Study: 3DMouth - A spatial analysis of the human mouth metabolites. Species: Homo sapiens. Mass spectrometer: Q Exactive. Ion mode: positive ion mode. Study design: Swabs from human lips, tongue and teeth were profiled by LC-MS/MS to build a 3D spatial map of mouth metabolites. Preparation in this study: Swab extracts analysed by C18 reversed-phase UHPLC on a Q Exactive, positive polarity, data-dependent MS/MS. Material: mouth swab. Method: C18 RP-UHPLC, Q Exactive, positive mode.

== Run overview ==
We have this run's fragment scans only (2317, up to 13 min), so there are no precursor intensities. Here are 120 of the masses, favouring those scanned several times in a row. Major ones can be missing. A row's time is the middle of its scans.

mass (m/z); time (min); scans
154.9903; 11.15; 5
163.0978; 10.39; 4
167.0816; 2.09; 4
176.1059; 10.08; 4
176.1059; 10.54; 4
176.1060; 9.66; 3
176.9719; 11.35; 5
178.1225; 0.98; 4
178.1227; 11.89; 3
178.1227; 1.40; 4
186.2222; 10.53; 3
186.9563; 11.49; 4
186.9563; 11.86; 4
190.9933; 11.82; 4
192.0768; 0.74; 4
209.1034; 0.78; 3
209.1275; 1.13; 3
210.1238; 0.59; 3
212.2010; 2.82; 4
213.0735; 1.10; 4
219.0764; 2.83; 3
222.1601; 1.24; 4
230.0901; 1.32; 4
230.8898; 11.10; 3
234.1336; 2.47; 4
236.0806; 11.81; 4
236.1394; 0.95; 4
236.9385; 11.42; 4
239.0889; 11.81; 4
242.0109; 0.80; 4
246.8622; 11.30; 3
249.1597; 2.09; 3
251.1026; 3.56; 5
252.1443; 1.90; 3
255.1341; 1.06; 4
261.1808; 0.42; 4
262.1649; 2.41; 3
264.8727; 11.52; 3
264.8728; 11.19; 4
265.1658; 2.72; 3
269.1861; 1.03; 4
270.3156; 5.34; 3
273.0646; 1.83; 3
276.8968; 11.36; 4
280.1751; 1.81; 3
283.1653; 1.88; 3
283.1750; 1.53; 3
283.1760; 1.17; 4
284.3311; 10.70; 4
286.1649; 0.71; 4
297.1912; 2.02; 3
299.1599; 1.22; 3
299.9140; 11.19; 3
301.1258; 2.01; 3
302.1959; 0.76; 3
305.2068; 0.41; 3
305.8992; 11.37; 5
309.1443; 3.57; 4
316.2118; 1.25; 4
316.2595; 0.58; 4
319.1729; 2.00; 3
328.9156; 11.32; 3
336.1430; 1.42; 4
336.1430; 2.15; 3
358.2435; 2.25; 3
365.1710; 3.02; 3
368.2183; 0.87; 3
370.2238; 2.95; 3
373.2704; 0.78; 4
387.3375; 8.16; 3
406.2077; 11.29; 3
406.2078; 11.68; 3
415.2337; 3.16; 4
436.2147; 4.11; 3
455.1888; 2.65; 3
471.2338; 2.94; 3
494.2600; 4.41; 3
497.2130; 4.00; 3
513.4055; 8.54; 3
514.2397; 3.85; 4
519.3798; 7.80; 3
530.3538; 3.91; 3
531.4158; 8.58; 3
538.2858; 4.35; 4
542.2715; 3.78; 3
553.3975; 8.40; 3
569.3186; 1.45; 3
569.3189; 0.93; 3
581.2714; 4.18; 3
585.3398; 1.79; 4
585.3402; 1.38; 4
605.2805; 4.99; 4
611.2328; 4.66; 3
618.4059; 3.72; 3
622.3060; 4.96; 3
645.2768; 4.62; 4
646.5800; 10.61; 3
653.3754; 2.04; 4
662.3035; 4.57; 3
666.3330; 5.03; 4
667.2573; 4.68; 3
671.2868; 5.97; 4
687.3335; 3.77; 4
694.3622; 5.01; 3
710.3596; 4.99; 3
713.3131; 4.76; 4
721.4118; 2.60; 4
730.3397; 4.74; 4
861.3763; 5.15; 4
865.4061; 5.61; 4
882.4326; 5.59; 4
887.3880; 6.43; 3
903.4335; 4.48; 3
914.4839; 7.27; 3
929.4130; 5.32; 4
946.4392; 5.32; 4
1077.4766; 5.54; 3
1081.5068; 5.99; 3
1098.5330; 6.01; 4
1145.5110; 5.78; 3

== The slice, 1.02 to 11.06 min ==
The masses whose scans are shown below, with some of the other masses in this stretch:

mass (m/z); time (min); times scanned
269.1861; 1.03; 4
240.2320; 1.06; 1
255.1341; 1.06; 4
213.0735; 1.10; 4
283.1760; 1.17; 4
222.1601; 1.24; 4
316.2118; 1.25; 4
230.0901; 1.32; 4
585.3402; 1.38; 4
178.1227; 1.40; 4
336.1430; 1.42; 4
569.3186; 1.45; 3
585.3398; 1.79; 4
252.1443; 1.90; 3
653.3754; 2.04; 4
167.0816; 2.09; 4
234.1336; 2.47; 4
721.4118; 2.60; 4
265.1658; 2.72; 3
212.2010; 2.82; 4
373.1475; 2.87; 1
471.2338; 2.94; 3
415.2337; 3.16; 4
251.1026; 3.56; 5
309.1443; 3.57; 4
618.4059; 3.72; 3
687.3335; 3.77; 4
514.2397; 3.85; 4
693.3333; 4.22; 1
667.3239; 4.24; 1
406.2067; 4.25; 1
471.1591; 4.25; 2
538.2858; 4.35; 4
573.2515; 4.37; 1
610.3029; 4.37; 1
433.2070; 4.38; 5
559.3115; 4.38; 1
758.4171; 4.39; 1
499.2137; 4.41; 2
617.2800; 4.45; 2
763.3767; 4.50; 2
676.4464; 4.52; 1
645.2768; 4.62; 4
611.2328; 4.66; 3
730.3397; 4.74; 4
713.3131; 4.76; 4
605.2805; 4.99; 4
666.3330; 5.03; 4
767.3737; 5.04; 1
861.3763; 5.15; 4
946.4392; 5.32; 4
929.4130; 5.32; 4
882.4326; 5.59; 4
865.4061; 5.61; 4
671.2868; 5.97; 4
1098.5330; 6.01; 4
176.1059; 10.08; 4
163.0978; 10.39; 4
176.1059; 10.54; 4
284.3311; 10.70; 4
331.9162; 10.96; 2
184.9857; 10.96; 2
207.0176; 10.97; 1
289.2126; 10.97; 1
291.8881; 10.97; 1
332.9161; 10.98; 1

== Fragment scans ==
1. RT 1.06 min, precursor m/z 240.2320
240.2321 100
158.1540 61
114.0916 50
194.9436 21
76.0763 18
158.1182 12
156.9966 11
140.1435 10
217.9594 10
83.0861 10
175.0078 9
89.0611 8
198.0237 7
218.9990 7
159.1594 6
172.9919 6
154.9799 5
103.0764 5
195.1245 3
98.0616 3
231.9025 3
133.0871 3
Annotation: C15H30NO+; most likely C15H29NO as [M+H]+. No structure assigned.
Candidates for C15H29NO [M+H]+, with the chance of each:
1-(dicyclohexylamino)propan-2-ol, CC(O)CN(C1CCCCC1)C1CCCCC1 0.10
none of these 0.90
Fragment ions:
76.0763: C3H10NO+
83.0861: C6H11+
98.0616: C5H8NO+
114.0916: C6H12NO+
140.1435: C9H18N+
158.1540: C9H20NO+
240.2321: C15H30NO+ precursor

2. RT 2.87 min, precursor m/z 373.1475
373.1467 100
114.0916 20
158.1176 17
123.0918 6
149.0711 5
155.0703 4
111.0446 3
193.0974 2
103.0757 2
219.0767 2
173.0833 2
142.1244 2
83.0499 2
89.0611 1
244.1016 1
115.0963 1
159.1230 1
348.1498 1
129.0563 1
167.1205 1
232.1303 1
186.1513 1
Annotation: By mass alone: 142.1244 C8H16NO+, 123.0918 C7H11N2+, 89.0611 C4H9O2+. Tentative formulas, best first: C12H25N2O11+, score 0.12; C13H21N6O7+, score 0.09.

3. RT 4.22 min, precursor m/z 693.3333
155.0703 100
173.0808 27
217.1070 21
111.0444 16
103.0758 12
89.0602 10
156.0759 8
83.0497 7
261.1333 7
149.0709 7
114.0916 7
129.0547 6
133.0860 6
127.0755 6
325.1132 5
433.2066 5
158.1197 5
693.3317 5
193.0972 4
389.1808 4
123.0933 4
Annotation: C32H53O16+; most likely C32H52O16 as [M+H]+. No structure assigned.
Fragment ions:
83.0497: C5H7O+
89.0602: C4H9O2+
103.0758: C5H11O2+
111.0444: C6H7O2+
127.0755: C7H11O2+
129.0547: C6H9O3+
133.0860: C6H13O3+
217.1070: C10H17O5+
261.1333: C12H21O6+
325.1132: C12H21O10+
389.1808: C18H29O9+
433.2066: C20H33O10+
693.3317: C32H53O16+ precursor

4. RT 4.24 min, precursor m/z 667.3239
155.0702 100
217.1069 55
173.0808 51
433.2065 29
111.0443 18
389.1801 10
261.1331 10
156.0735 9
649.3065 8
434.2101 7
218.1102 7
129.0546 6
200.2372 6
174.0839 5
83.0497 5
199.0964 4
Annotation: C30H51O16+; most likely C30H50O16 as [M+H]+. No structure assigned. Likely class: Carboxylic acids and derivatives. A better scan would help confirm this.
Fragment ions:
83.0497: C5H7O+
111.0443: C6H7O2+
129.0546: C6H9O3+
199.0964: C10H15O4+
217.1069: C10H17O5+
261.1331: C12H21O6+
389.1801: C18H29O9+
433.2065: C20H33O10+
649.3065: C30H49O15+

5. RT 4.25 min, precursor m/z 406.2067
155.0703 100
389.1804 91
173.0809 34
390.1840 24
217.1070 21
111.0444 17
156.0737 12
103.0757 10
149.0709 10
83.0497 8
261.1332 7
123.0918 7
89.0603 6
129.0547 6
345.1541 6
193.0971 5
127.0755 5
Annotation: Tentatively 1,4,7,14,17-pentaoxacyclotricosane-8,13,18,23-tetrone, O=C1CCCCC(=O)OCCOC(=O)CCCCC(=O)OCCOCCO1 or a related isomer (C18H28O9, [M+NH4]+).
Candidates for C18H28O9 [M+NH4]+, with the chance of each:
1,4,7,14,17-pentaoxacyclotricosane-8,13,18,23-tetrone, O=C1CCCCC(=O)OCCOC(=O)CCCCC(=O)OCCOCCO1 0.36
none of these 0.64
Fragment ions:
83.0497: C5H7O+
89.0603: C4H9O2+
103.0757: C5H11O2+
111.0444: C6H7O2+
127.0755: C7H11O2+
129.0547: C6H9O3+
217.1070: C10H17O5+
261.1332: C12H21O6+
345.1541: C16H25O8+
389.1804: C18H29O9+

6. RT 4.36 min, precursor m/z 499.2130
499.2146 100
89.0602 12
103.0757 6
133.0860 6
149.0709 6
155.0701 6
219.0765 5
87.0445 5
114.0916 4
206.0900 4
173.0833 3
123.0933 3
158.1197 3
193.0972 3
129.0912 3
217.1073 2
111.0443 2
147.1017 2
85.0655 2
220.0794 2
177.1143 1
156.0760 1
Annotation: C22H36NaO11+; most likely C22H36O11 as [M+Na]+. No structure assigned. Another ion of the same compound would help confirm this.
Fragment ions:
85.0655: C5H9O+
87.0445: C4H7O2+
89.0602: C4H9O2+
103.0757: C5H11O2+
111.0443: C6H7O2+
129.0912: C7H13O2+
133.0860: C6H13O3+
147.1017: C7H15O3+
499.2146: C22H36NaO11+ precursor

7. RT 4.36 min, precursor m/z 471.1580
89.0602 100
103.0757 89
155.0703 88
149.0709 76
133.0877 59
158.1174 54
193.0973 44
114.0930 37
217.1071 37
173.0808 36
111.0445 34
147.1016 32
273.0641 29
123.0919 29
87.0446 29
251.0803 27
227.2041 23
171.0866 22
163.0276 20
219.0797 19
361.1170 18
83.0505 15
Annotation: By mass alone: 123.0919 C7H11N2+, 114.0930 C6H12NO+, 89.0602 C4H9O2+, 87.0446 C4H7O2+, 83.0505 C5H7O+. Often a marker: 89.0602 (polyethylene glycol unit); isomers are possible.

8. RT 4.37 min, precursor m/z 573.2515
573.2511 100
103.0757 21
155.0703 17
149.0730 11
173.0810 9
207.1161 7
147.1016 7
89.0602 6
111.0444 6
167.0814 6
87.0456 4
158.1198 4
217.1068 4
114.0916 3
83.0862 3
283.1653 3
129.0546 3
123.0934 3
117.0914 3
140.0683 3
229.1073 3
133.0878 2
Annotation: Ion formula probably C25H42NaO13+. Another ion of the same compound would help confirm this.
Fragment ions:
83.0862: C6H11+
87.0456: C4H7O2+
89.0602: C4H9O2+
103.0757: C5H11O2+
111.0444: C6H7O2+
117.0914: C6H13O2+
129.0546: C6H9O3+
133.0878: C6H13O3+
147.1016: C7H15O3+
573.2511: C25H42NaO13+ precursor

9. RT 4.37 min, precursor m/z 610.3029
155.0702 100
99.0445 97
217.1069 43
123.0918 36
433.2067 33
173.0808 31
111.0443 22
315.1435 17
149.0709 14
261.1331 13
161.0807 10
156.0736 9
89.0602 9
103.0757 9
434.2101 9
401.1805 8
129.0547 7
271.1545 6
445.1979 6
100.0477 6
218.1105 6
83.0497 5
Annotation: C27H48NO14+; most likely C27H44O14 as [M+NH4]+. No structure assigned.
Fragment ions:
83.0497: C5H7O+
89.0602: C4H9O2+
99.0445: C5H7O2+
103.0757: C5H11O2+
111.0443: C6H7O2+
129.0547: C6H9O3+
161.0807: C7H13O4+
217.1069: C10H17O5+
261.1331: C12H21O6+
271.1545: C14H23O5+
315.1435: C15H23O7+
401.1805: C19H29O9+
433.2067: C20H33O10+

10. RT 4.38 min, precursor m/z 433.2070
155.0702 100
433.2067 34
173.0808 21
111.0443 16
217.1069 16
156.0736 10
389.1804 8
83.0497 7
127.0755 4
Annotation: Tentatively 1,4,7,14,17,20-hexaoxacyclohexacosane-8,13,21,26-tetrone, O=C1CCCCC(=O)OCCOCCOC(=O)CCCCC(=O)OCCOCCO1 (C20H32O10, [M+H]+). Likely class: Carboxylic acids and derivatives.
Candidates for C20H32O10 [M+H]+, with the chance of each:
1,4,7,14,17,20-hexaoxacyclohexacosane-8,13,21,26-tetrone, O=C1CCCCC(=O)OCCOCCOC(=O)CCCCC(=O)OCCOCCO1 0.67
none of these 0.33
Fragment ions:
83.0497: C5H7O+
111.0443: C6H7O2+
127.0755: C7H11O2+
217.1069: C10H17O5+
389.1804: C18H29O9+
433.2067: C20H33O10+ precursor

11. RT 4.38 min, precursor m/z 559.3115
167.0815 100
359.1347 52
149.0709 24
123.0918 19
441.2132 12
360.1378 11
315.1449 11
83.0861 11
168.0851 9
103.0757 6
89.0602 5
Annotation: By mass alone: 123.0918 C7H11N2+, 83.0861 C6H11+.

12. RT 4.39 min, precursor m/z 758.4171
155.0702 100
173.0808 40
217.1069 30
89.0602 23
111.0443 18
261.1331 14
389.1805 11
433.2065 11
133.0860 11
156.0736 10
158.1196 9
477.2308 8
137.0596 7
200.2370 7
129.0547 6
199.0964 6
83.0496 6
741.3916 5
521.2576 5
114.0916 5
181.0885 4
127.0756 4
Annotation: Ion formula probably C34H64NO17+.
Fragment ions:
83.0496: C5H7O+
89.0602: C4H9O2+
111.0443: C6H7O2+
127.0756: C7H11O2+
129.0547: C6H9O3+
133.0860: C6H13O3+
137.0596: C8H9O2+
199.0964: C10H15O4+
200.2370: C13H30N+
217.1069: C10H17O5+
261.1331: C12H21O6+
389.1805: C18H29O9+
433.2065: C20H33O10+
477.2308: C22H37O11+
521.2576: C24H41O12+
741.3916: C34H61O17+

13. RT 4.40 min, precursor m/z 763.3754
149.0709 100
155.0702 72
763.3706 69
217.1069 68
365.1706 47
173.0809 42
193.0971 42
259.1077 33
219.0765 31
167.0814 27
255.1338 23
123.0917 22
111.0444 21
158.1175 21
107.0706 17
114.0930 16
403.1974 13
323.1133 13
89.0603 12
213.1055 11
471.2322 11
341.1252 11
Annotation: By mass alone: 114.0930 C6H12NO+, 107.0706 C4H11O3+, 89.0603 C4H9O2+.

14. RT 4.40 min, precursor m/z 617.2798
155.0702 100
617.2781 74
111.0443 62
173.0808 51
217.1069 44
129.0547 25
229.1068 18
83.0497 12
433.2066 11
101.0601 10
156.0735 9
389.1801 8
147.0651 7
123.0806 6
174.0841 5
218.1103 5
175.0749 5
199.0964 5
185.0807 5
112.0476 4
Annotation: C27H46NaO14+; most likely C27H46O14 as [M+Na]+. No structure assigned. Another ion of the same compound would help confirm this.
Fragment ions:
83.0497: C5H7O+
101.0601: C5H9O2+
111.0443: C6H7O2+
123.0806: C8H11O+
129.0547: C6H9O3+
147.0651: C6H11O4+
185.0807: C9H13O4+
617.2781: C27H46NaO14+ precursor

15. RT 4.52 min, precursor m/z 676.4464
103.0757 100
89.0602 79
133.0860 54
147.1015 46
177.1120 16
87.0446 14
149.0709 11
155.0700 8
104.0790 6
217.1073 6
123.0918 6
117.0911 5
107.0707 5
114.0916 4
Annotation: C31H66NO14+; most likely C31H62O14 as [M+NH4]+. No structure assigned.
Fragment ions:
87.0446: C4H7O2+
89.0602: C4H9O2+
103.0757: C5H11O2+
107.0707: C4H11O3+
117.0911: C6H13O2+
133.0860: C6H13O3+
147.1015: C7H15O3+
177.1120: C8H17O4+
217.1073: C10H17O5+

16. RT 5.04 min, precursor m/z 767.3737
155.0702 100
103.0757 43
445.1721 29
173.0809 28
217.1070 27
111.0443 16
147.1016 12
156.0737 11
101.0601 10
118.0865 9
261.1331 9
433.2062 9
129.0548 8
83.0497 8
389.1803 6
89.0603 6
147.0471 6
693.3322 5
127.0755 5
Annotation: By mass alone: 118.0865 C5H12NO2+, 89.0603 C4H9O2+.

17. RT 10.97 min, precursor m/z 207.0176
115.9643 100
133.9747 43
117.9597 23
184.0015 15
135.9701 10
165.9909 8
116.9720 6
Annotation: Reads as inorganic or metal-containing ion.

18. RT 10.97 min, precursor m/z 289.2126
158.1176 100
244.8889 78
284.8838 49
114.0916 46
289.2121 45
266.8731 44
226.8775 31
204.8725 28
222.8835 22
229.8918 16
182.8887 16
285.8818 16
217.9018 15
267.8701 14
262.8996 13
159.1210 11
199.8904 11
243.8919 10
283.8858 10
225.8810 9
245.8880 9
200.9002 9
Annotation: Reads as inorganic or metal-containing ion.

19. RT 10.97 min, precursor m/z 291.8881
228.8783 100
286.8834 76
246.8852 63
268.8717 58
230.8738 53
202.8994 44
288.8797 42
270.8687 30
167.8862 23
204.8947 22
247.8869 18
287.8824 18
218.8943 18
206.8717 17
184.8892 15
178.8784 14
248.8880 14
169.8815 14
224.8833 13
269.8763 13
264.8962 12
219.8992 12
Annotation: Reads as inorganic or metal-containing ion.

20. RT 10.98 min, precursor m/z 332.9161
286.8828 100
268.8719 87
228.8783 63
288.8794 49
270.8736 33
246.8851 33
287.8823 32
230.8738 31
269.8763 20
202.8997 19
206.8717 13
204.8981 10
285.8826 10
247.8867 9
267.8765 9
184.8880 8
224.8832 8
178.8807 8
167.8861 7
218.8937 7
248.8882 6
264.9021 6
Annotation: Reads as inorganic or metal-containing ion.

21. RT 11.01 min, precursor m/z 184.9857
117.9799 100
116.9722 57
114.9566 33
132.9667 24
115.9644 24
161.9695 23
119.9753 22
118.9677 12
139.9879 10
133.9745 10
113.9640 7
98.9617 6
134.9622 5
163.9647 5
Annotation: Reads as inorganic or metal-containing ion.

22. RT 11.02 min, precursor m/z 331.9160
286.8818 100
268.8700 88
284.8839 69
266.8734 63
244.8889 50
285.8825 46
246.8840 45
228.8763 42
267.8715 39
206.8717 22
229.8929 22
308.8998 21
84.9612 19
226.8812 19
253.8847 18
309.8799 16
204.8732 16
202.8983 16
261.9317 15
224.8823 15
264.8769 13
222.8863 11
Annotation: Reads as inorganic or metal-containing ion.

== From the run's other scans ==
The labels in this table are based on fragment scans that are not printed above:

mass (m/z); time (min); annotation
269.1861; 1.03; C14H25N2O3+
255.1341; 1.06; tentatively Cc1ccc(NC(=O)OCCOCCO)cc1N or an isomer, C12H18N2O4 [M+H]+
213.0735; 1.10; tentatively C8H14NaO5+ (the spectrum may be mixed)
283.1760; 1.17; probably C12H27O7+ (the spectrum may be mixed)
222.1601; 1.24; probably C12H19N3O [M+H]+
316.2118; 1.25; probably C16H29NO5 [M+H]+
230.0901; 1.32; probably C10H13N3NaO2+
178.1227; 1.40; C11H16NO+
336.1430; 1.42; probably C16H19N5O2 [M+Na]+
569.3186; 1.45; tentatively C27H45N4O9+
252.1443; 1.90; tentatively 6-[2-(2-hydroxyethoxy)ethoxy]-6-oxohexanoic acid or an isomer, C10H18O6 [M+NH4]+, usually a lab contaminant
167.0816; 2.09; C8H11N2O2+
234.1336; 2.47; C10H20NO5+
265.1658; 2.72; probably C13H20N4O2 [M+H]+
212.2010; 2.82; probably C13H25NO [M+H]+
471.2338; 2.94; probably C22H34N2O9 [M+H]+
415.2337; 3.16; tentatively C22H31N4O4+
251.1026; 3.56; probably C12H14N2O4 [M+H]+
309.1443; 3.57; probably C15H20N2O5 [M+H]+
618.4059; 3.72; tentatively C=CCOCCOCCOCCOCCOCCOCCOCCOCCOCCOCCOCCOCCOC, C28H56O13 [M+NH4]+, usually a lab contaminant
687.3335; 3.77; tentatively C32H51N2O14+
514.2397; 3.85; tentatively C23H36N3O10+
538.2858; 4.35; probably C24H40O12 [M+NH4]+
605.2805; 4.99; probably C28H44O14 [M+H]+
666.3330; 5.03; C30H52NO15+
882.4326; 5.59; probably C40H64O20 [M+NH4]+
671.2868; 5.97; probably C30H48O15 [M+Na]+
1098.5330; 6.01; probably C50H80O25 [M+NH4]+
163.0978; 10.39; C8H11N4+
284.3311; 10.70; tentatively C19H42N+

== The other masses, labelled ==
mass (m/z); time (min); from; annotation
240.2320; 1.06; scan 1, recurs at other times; probably C15H29NO [M+H]+ (perhaps background, or a peak's tail)
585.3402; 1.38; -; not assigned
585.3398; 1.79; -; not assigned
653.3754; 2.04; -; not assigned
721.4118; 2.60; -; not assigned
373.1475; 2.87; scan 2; not assigned
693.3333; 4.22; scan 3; probably C32H52O16 [M+H]+
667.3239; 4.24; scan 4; probably C30H50O16 [M+H]+
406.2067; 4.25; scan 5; tentatively 1,4,7,14,17-pentaoxacyclotricosane-8,13,18,23-tetrone or an isomer, C18H28O9 [M+NH4]+, usually a lab contaminant
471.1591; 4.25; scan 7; not assigned
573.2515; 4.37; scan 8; tentatively C25H42NaO13+
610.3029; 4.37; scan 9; probably C27H44O14 [M+NH4]+
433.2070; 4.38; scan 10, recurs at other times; tentatively 1,4,7,14,17,20-hexaoxacyclohexacosane-8,13,21,26-tetrone, C20H32O10 [M+H]+, usually a lab contaminant (perhaps background, or a peak's tail)
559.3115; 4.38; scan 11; not assigned
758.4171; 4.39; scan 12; tentatively C34H64NO17+, in a PEG-type series, so probably a contaminant
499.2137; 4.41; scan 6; probably C22H36O11 [M+Na]+
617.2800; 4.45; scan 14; probably C27H46O14 [M+Na]+
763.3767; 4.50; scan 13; not assigned
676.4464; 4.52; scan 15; probably C31H62O14 [M+NH4]+
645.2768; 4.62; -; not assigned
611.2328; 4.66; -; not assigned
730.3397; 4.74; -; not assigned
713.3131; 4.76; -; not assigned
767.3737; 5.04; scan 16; not assigned
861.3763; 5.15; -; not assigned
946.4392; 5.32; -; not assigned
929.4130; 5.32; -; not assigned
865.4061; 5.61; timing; probably [M+H]+ of the molecule that gives 882.4326 (C40H64O20)
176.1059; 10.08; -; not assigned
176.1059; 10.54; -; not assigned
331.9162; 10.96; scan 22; probably an inorganic or metal-containing ion
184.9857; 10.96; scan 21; probably an inorganic or metal-containing ion
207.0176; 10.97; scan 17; probably an inorganic or metal-containing ion
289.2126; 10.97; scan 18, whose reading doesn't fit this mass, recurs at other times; not assigned (perhaps background, or a peak's tail)
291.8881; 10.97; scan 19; probably an inorganic or metal-containing ion
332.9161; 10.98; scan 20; probably an inorganic or metal-containing ion

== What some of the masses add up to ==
- At 5.59 min, 2 masses probably come from one molecule, C40H64O20: 882.4326 [M+NH4]+ and 865.4061 [M+H]+.